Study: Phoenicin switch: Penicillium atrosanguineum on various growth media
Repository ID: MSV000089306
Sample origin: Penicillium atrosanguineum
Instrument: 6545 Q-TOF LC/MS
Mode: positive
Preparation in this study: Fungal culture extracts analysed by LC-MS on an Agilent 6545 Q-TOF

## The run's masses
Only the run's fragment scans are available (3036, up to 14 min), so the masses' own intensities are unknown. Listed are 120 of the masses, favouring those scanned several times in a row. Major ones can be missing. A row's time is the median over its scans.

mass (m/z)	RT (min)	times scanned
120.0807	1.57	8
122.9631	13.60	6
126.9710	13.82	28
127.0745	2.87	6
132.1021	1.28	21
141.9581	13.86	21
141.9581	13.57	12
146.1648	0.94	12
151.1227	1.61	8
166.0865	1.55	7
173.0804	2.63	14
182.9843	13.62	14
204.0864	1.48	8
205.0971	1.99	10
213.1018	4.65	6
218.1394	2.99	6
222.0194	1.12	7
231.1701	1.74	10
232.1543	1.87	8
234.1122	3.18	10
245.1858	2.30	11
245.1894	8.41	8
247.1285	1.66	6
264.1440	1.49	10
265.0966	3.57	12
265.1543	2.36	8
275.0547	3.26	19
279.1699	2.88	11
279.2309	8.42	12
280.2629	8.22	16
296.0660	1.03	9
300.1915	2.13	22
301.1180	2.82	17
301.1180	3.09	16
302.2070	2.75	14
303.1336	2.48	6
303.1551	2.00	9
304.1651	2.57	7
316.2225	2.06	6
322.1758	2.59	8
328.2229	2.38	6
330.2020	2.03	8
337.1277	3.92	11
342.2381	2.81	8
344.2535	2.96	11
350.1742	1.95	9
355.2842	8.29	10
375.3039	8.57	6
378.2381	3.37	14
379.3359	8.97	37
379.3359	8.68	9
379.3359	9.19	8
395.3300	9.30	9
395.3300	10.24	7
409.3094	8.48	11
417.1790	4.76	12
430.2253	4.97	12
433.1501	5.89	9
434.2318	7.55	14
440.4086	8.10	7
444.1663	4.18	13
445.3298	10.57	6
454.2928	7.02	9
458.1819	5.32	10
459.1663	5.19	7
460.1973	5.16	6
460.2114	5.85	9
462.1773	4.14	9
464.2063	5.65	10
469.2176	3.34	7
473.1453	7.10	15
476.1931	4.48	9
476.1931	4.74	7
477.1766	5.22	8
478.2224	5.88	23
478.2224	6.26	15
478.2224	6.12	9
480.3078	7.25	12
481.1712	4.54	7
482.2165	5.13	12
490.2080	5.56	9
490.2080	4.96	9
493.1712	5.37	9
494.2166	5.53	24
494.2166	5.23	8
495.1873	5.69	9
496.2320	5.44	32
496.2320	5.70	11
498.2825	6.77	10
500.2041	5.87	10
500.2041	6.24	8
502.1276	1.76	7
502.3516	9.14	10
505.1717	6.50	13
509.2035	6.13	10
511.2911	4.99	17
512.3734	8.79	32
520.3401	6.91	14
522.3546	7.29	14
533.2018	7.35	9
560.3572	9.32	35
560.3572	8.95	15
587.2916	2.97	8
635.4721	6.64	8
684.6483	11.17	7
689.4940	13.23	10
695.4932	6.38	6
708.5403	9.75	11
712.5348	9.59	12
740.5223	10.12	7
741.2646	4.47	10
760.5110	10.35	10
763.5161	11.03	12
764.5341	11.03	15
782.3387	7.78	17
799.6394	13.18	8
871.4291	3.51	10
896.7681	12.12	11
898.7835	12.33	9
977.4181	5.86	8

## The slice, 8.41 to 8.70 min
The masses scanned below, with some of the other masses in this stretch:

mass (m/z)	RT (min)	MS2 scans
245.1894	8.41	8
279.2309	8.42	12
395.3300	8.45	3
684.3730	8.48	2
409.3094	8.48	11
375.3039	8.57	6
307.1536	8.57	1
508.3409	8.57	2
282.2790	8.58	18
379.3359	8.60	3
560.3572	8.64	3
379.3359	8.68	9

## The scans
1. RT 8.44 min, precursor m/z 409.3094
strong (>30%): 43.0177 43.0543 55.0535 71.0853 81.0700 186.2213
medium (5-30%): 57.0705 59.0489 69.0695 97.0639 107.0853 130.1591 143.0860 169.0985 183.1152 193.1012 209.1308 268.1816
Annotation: Low-mass fragments fit 143.0860 C11H11+, 130.1591 C8H20N+, 107.0853 C8H11+, 81.0700 C6H9+, 71.0853 C5H11+, 69.0695 C5H9+, 59.0489 C3H7O+, 57.0705 C4H9+, 55.0535 C4H7+, 43.0543 C3H7+, 43.0177 C2H3O+. Candidate ion formulas, none certain: C20H45N2O4S+ 0.13. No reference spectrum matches.

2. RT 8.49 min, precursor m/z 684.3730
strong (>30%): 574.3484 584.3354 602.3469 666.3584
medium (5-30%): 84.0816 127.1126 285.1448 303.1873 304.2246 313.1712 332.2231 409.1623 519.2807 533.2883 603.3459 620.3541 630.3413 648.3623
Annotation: Ion formula probably C38H54NO10+. Estimated probability 0.55.
Fragment ions:
84.0816 C5H10N+
127.1126 C8H15O+
332.2231 C20H30NO3+
409.1623 C24H25O6+
519.2807 C28H41NO8+•
533.2883 C33H41O6+
574.3484 C33H50O8+•
584.3354 C37H46NO5+
602.3469 C37H48NO6+
620.3541 C34H52O10+•
630.3413 C38H48NO7+ loss of 3 H2O

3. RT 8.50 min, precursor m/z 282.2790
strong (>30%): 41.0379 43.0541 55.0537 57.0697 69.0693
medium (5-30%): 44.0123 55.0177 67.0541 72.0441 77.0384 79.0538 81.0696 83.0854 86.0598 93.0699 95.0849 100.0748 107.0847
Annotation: Likely formula C18H35NO ([M+H]+, ion C18H36NO+). Estimated probability 0.96.
Fragment ions:
41.0379 C3H5+
43.0541 C3H7+
44.0123 CH2NO+
55.0177 C3H3O+
55.0537 C4H7+
57.0697 C4H9+
67.0541 C5H7+
69.0693 C5H9+
72.0441 C3H6NO+
77.0384 C6H5+
79.0538 C6H7+
81.0696 C6H9+
83.0854 C6H11+
86.0598 C4H8NO+
93.0699 C7H9+
95.0849 C7H11+
100.0748 C5H10NO+
107.0847 C8H11+

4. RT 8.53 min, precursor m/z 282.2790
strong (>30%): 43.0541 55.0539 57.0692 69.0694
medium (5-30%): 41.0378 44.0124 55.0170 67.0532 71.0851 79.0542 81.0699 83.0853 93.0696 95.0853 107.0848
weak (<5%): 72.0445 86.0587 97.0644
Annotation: Composition C18H36NO+; not identified further. Estimated probability 1.00.
Fragment ions:
41.0378 C3H5+
43.0541 C3H7+
44.0124 CH2NO+
55.0170 C3H3O+
55.0539 C4H7+
57.0692 C4H9+
67.0532 C5H7+
69.0694 C5H9+
71.0851 C5H11+
79.0542 C6H7+
81.0699 C6H9+
83.0853 C6H11+
93.0696 C7H9+
95.0853 C7H11+
97.0644 C6H9O+
107.0848 C8H11+

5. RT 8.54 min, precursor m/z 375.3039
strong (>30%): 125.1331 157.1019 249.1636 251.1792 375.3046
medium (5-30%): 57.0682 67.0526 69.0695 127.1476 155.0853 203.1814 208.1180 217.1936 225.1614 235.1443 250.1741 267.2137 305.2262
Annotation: Composition C28H39+; not identified further. Estimated probability 0.95.
Fragment ions:
69.0695 C5H9+
125.1331 C9H17+
127.1476 C9H19+
155.0853 C12H11+
157.1019 C12H13+
249.1636 C19H21+
251.1792 C19H23+
305.2262 C23H29+ loss of C5H10
375.3046 precursor

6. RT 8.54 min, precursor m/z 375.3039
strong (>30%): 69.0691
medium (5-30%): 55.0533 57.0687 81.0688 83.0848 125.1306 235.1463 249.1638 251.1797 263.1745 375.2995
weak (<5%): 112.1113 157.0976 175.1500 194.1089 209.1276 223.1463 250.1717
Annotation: Composition C28H39+; not identified further. This scan alone may not settle the call. Estimated probability 0.93.
Fragment ions:
55.0533 C4H7+
69.0691 C5H9+
81.0688 C6H9+
83.0848 C6H11+
249.1638 C19H21+
251.1797 C19H23+

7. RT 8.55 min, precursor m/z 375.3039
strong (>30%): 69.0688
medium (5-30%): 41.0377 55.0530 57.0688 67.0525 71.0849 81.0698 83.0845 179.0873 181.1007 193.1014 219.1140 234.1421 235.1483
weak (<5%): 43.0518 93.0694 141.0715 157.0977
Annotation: Composition C28H39+; not identified further. This scan alone may not settle the call. Estimated probability 0.98.
Fragment ions:
41.0377 C3H5+
69.0688 C5H9+
71.0849 C5H11+
81.0698 C6H9+
83.0845 C6H11+
93.0694 C7H9+
181.1007 C14H13+
193.1014 C15H13+
235.1483 C18H19+

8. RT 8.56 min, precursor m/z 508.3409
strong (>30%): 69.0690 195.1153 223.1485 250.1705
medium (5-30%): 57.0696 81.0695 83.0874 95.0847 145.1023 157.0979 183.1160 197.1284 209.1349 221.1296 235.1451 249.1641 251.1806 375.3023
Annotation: Low-mass fragments fit 95.0847 C7H11+, 81.0695 C6H9+, 57.0696 C4H9+. Formula: undetermined. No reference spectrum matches.

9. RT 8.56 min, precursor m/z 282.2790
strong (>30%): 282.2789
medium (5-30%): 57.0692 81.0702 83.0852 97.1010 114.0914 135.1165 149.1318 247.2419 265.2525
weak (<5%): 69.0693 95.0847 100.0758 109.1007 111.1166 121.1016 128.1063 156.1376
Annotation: A weak lead: FA 18:1 amide, C18H35NO, [M+H]+. Estimated probability 0.51.
Fragment ions:
57.0692 C4H9+
69.0693 C5H9+
81.0702 C6H9+
83.0852 C6H11+
95.0847 C7H11+
97.1010 C7H13+
100.0758 C5H10NO+
109.1007 C8H13+
111.1166 C8H15+
114.0914 C6H12NO+
121.1016 C9H13+
128.1063 C7H14NO+
135.1165 C10H15+
149.1318 C11H17+
156.1376 C9H18NO+
247.2419 C18H31+ loss of H2O + NH3
265.2525 C18H33O+ loss of NH3
282.2789 precursor

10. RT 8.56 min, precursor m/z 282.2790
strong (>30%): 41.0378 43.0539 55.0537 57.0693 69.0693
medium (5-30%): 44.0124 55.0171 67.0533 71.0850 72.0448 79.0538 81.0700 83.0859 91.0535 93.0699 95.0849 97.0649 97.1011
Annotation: Likely formula C18H35NO ([M+H]+, ion C18H36NO+). Estimated probability 0.96.
Fragment ions:
41.0378 C3H5+
43.0539 C3H7+
44.0124 CH2NO+
55.0171 C3H3O+
55.0537 C4H7+
57.0693 C4H9+
67.0533 C5H7+
69.0693 C5H9+
71.0850 C5H11+
72.0448 C3H6NO+
79.0538 C6H7+
81.0700 C6H9+
83.0859 C6H11+
91.0535 C7H7+
93.0699 C7H9+
95.0849 C7H11+
97.0649 C6H9O+
97.1011 C7H13+

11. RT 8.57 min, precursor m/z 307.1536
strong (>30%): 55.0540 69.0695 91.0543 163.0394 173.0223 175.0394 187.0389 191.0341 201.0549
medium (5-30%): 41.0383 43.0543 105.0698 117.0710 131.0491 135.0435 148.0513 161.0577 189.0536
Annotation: Likely formula C17H22O5 ([M+H]+, ion C17H23O5+). Estimated probability 0.91.
Fragment ions:
41.0383 C3H5+
43.0543 C3H7+
55.0540 C4H7+
69.0695 C5H9+
91.0543 C7H7+
105.0698 C8H9+
131.0491 C9H7O+
135.0435 C8H7O2+
148.0513 C9H8O2+•
163.0394 C9H7O3+
175.0394 C10H7O3+
189.0536 C11H9O3+
191.0341 C10H7O4+
Ranked candidates for C17H22O5 [M+H]+:
CCCCCCCC1CC2=CC(=O)C(C(=O)O)=C(O)C2=CO1: 15%
not listed: 85%

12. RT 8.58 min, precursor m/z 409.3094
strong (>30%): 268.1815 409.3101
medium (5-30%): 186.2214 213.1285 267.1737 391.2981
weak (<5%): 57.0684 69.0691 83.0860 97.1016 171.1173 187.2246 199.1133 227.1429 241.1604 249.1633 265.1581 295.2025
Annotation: Ion formula probably C28H41O2+. May be an in-source fragment. Estimated probability 0.69.
Fragment ions:
69.0691 C5H9+
83.0860 C6H11+
97.1016 C7H13+
171.1173 C13H15+
227.1429 C16H19O+
249.1633 C19H21+
265.1581 C19H21O+
267.1737 C19H23O+
268.1815 C19H24O+•
391.2981 C28H39O+ loss of H2O
409.3101 precursor

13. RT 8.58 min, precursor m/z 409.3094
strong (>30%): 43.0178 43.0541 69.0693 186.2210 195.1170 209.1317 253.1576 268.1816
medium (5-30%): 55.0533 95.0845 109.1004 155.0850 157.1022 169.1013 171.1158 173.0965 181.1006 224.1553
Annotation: Ion formula probably C28H41O2+. May be an in-source fragment. Estimated probability 0.72.
Fragment ions:
43.0178 C2H3O+
43.0541 C3H7+
55.0533 C4H7+
69.0693 C5H9+
95.0845 C7H11+
109.1004 C8H13+
155.0850 C12H11+
169.1013 C13H13+
171.1158 C13H15+
173.0965 C12H13O+
181.1006 C14H13+
195.1170 C15H15+
209.1317 C16H17+
224.1553 C17H20+•
253.1576 C18H21O+
268.1816 C19H24O+•

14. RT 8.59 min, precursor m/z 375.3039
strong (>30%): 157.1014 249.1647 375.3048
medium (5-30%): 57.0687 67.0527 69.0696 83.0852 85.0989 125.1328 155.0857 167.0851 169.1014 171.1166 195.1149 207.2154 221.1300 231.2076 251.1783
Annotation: Composition C28H39+; not identified further. This scan alone may not settle the call. Estimated probability 0.98.
Fragment ions:
69.0696 C5H9+
83.0852 C6H11+
125.1328 C9H17+
155.0857 C12H11+
157.1014 C12H13+
167.0851 C13H11+
169.1014 C13H13+
171.1166 C13H15+
249.1647 C19H21+
251.1783 C19H23+
375.3048 precursor

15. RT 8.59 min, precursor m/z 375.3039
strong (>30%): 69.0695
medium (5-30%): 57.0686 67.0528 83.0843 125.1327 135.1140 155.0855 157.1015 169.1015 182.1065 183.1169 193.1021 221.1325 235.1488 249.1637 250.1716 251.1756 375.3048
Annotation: Composition C28H39+; not identified further. Estimated probability 1.00.
Fragment ions:
69.0695 C5H9+
125.1327 C9H17+
155.0855 C12H11+
157.1015 C12H13+
169.1015 C13H13+
183.1169 C14H15+
221.1325 C17H17+
235.1488 C18H19+
249.1637 C19H21+
250.1716 C19H22+•
375.3048 precursor

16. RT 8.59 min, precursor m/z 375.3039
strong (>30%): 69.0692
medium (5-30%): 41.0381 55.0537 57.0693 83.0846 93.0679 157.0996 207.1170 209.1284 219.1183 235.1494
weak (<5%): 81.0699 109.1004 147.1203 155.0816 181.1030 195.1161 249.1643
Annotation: Composition C28H39+; not identified further. This scan alone may not settle the call. Estimated probability 0.98.
Fragment ions:
41.0381 C3H5+
55.0537 C4H7+
57.0693 C4H9+
69.0692 C5H9+
81.0699 C6H9+
83.0846 C6H11+
207.1170 C16H15+

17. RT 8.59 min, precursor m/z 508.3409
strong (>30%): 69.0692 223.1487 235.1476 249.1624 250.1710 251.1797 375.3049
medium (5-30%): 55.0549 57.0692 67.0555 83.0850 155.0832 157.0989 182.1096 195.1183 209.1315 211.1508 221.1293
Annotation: Low-mass fragments fit 83.0850 C6H11+, 69.0692 C5H9+, 57.0692 C4H9+, 55.0549 C4H7+. Formula: undetermined. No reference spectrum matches.

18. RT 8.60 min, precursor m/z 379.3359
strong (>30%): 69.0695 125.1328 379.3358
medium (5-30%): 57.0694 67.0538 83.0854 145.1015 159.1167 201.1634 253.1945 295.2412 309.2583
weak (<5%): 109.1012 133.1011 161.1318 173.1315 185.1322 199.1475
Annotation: Composition C28H43+; not identified further. Estimated probability 1.00.
Fragment ions:
57.0694 C4H9+
67.0538 C5H7+
69.0695 C5H9+
83.0854 C6H11+
109.1012 C8H13+
125.1328 C9H17+
133.1011 C10H13+
145.1015 C11H13+
159.1167 C12H15+
161.1318 C12H17+
173.1315 C13H17+
185.1322 C14H17+
199.1475 C15H19+
201.1634 C15H21+
253.1945 C19H25+
295.2412 C22H31+ loss of C6H12
309.2583 C23H33+ loss of C5H10
379.3358 precursor
Ranked candidates:
Ergosterol, CC(C)C(C)C=CC(C)C1CCC2C3=CC=C4CC(O)CCC4(C)C3CCC21C as [M+H-H2O]+: 26%
CC(C)C(C)C=CC(C)C1CCC2C3C(O)C=C4CC(O)CCC4(C)C3CCC12C as [M+H-2H2O]+: 8%
CC1=C(C=CC2=CCCC3(C)C2CCC3C(C)C=CC(C)C(C)C)CC(O)CC1 as [M+H-H2O]+: 4%
ergosta-7,22-diene-3beta,6beta-diol, CC(C)C(C)C=CC(C)C1CCC2C3=CC(O)C4CC(O)CCC4(C)C3CCC21C as [M+H-2H2O]+: 3%
not listed: 59%

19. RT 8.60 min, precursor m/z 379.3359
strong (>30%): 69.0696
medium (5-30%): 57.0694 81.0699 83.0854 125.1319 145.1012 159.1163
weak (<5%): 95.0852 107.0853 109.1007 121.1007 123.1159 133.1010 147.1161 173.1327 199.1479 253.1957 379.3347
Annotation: Composition C28H43+; not identified further. Estimated probability 1.00.
Fragment ions:
57.0694 C4H9+
69.0696 C5H9+
81.0699 C6H9+
83.0854 C6H11+
95.0852 C7H11+
123.1159 C9H15+
125.1319 C9H17+
145.1012 C11H13+
147.1161 C11H15+
159.1163 C12H15+
253.1957 C19H25+
379.3347 precursor
Ranked candidates:
Ergosterol, CC(C)C(C)C=CC(C)C1CCC2C3=CC=C4CC(O)CCC4(C)C3CCC21C as [M+H-H2O]+: 26%
CC(C)C(C)C=CC(C)C1CCC2C3C(O)C=C4CC(O)CCC4(C)C3CCC12C as [M+H-2H2O]+: 8%
CC1=C(C=CC2=CCCC3(C)C2CCC3C(C)C=CC(C)C(C)C)CC(O)CC1 as [M+H-H2O]+: 4%
ergosta-7,22-diene-3beta,6beta-diol, CC(C)C(C)C=CC(C)C1CCC2C3=CC(O)C4CC(O)CCC4(C)C3CCC21C as [M+H-2H2O]+: 3%
not listed: 59%

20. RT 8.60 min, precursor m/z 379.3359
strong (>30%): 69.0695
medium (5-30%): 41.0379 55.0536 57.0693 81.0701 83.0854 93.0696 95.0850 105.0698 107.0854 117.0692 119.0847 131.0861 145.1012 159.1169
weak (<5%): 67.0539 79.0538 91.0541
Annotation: Composition C28H43+; not identified further. This scan alone may not settle the call. Estimated probability 0.98.
Fragment ions:
41.0379 C3H5+
55.0536 C4H7+
57.0693 C4H9+
67.0539 C5H7+
69.0695 C5H9+
79.0538 C6H7+
81.0701 C6H9+
83.0854 C6H11+
91.0541 C7H7+
93.0696 C7H9+
95.0850 C7H11+
105.0698 C8H9+
107.0854 C8H11+
117.0692 C9H9+
119.0847 C9H11+
131.0861 C10H11+
145.1012 C11H13+
159.1169 C12H15+
Ranked candidates:
Ergosterol, CC(C)C(C)C=CC(C)C1CCC2C3=CC=C4CC(O)CCC4(C)C3CCC21C as [M+H-H2O]+: 23%
CC(C)C(C)C=CC(C)C1CCC2C3C(O)C=C4CC(O)CCC4(C)C3CCC12C as [M+H-2H2O]+: 7%
CC1=C(C=CC2=CCCC3(C)C2CCC3C(C)C=CC(C)C(C)C)CC(O)CC1 as [M+H-H2O]+: 4%
ergosta-7,22-diene-3beta,6beta-diol, CC(C)C(C)C=CC(C)C1CCC2C3=CC(O)C4CC(O)CCC4(C)C3CCC21C as [M+H-2H2O]+: 3%
not listed: 63%

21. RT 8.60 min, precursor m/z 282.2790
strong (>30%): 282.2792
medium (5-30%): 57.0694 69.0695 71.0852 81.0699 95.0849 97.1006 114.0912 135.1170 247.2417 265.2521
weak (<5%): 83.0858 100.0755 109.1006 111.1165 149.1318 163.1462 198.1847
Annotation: A weak lead: FA 18:1 amide, C18H35NO, [M+H]+. Estimated probability 0.51.
Fragment ions:
57.0694 C4H9+
69.0695 C5H9+
71.0852 C5H11+
81.0699 C6H9+
83.0858 C6H11+
95.0849 C7H11+
97.1006 C7H13+
100.0755 C5H10NO+
109.1006 C8H13+
111.1165 C8H15+
114.0912 C6H12NO+
135.1170 C10H15+
149.1318 C11H17+
198.1847 C12H24NO+ loss of C6H12
247.2417 C18H31+ loss of H2O + NH3
265.2521 C18H33O+ loss of NH3
282.2792 precursor

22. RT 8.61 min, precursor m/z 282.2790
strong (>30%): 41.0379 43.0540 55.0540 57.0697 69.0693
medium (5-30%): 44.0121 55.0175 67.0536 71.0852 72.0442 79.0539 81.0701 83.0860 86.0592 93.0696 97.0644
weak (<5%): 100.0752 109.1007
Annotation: Likely formula C18H35NO ([M+H]+, ion C18H36NO+). Estimated probability 0.96.
Fragment ions:
41.0379 C3H5+
43.0540 C3H7+
44.0121 CH2NO+
55.0175 C3H3O+
55.0540 C4H7+
57.0697 C4H9+
67.0536 C5H7+
69.0693 C5H9+
71.0852 C5H11+
72.0442 C3H6NO+
79.0539 C6H7+
81.0701 C6H9+
83.0860 C6H11+
86.0592 C4H8NO+
93.0696 C7H9+
97.0644 C6H9O+
100.0752 C5H10NO+
109.1007 C8H13+

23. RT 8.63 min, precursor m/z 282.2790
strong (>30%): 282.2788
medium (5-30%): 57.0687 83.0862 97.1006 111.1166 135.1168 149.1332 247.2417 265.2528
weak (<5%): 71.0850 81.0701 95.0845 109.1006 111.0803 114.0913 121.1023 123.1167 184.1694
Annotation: A weak lead: FA 18:1 amide, C18H35NO, [M+H]+. Estimated probability 0.52.
Fragment ions:
71.0850 C5H11+
81.0701 C6H9+
83.0862 C6H11+
95.0845 C7H11+
97.1006 C7H13+
109.1006 C8H13+
111.0803 C7H11O+
111.1166 C8H15+
114.0913 C6H12NO+
123.1167 C9H15+
135.1168 C10H15+
149.1332 C11H17+
184.1694 C11H22NO+ loss of C7H14
247.2417 C18H31+ loss of H2O + NH3
265.2528 C18H33O+ loss of NH3
282.2788 precursor

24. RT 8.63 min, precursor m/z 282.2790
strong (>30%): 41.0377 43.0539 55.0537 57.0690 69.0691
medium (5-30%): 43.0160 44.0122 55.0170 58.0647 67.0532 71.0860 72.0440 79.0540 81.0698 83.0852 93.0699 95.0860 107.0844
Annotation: Likely formula C18H35NO ([M+H]+, ion C18H36NO+). Estimated probability 0.96.
Fragment ions:
41.0377 C3H5+
43.0539 C3H7+
44.0122 CH2NO+
55.0170 C3H3O+
55.0537 C4H7+
57.0690 C4H9+
58.0647 C3H8N+
69.0691 C5H9+
71.0860 C5H11+
72.0440 C3H6NO+
79.0540 C6H7+
81.0698 C6H9+
83.0852 C6H11+
93.0699 C7H9+
95.0860 C7H11+

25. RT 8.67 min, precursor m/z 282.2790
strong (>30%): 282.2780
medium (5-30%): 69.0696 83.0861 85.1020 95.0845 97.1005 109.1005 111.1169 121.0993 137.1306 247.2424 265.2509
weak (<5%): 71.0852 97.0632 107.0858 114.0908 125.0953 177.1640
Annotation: Composition C18H36NO+; not identified further. Estimated probability 1.00.
Fragment ions:
69.0696 C5H9+
71.0852 C5H11+
83.0861 C6H11+
85.1020 C6H13+
95.0845 C7H11+
97.1005 C7H13+
107.0858 C8H11+
109.1005 C8H13+
111.1169 C8H15+
114.0908 C6H12NO+
125.0953 C8H13O+
247.2424 C18H31+ loss of H2O + NH3
282.2780 precursor

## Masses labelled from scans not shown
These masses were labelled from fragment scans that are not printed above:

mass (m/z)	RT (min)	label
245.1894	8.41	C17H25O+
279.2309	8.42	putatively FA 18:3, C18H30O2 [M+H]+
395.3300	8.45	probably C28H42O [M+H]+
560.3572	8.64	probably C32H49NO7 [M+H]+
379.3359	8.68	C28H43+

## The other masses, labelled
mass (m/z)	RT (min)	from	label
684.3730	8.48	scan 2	tentatively C38H54NO10+
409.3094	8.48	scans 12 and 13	tentatively C28H41O2+
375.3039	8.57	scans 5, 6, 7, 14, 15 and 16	C28H39+
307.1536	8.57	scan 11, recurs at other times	probably C17H22O5 [M+H]+ (perhaps background, or a peak's tail)
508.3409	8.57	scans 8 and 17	no label
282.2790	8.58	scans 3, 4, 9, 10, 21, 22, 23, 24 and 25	tentatively FA 18:1 amide, C18H35NO [M+H]+, usually a lab contaminant
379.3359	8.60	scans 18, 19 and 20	C28H43+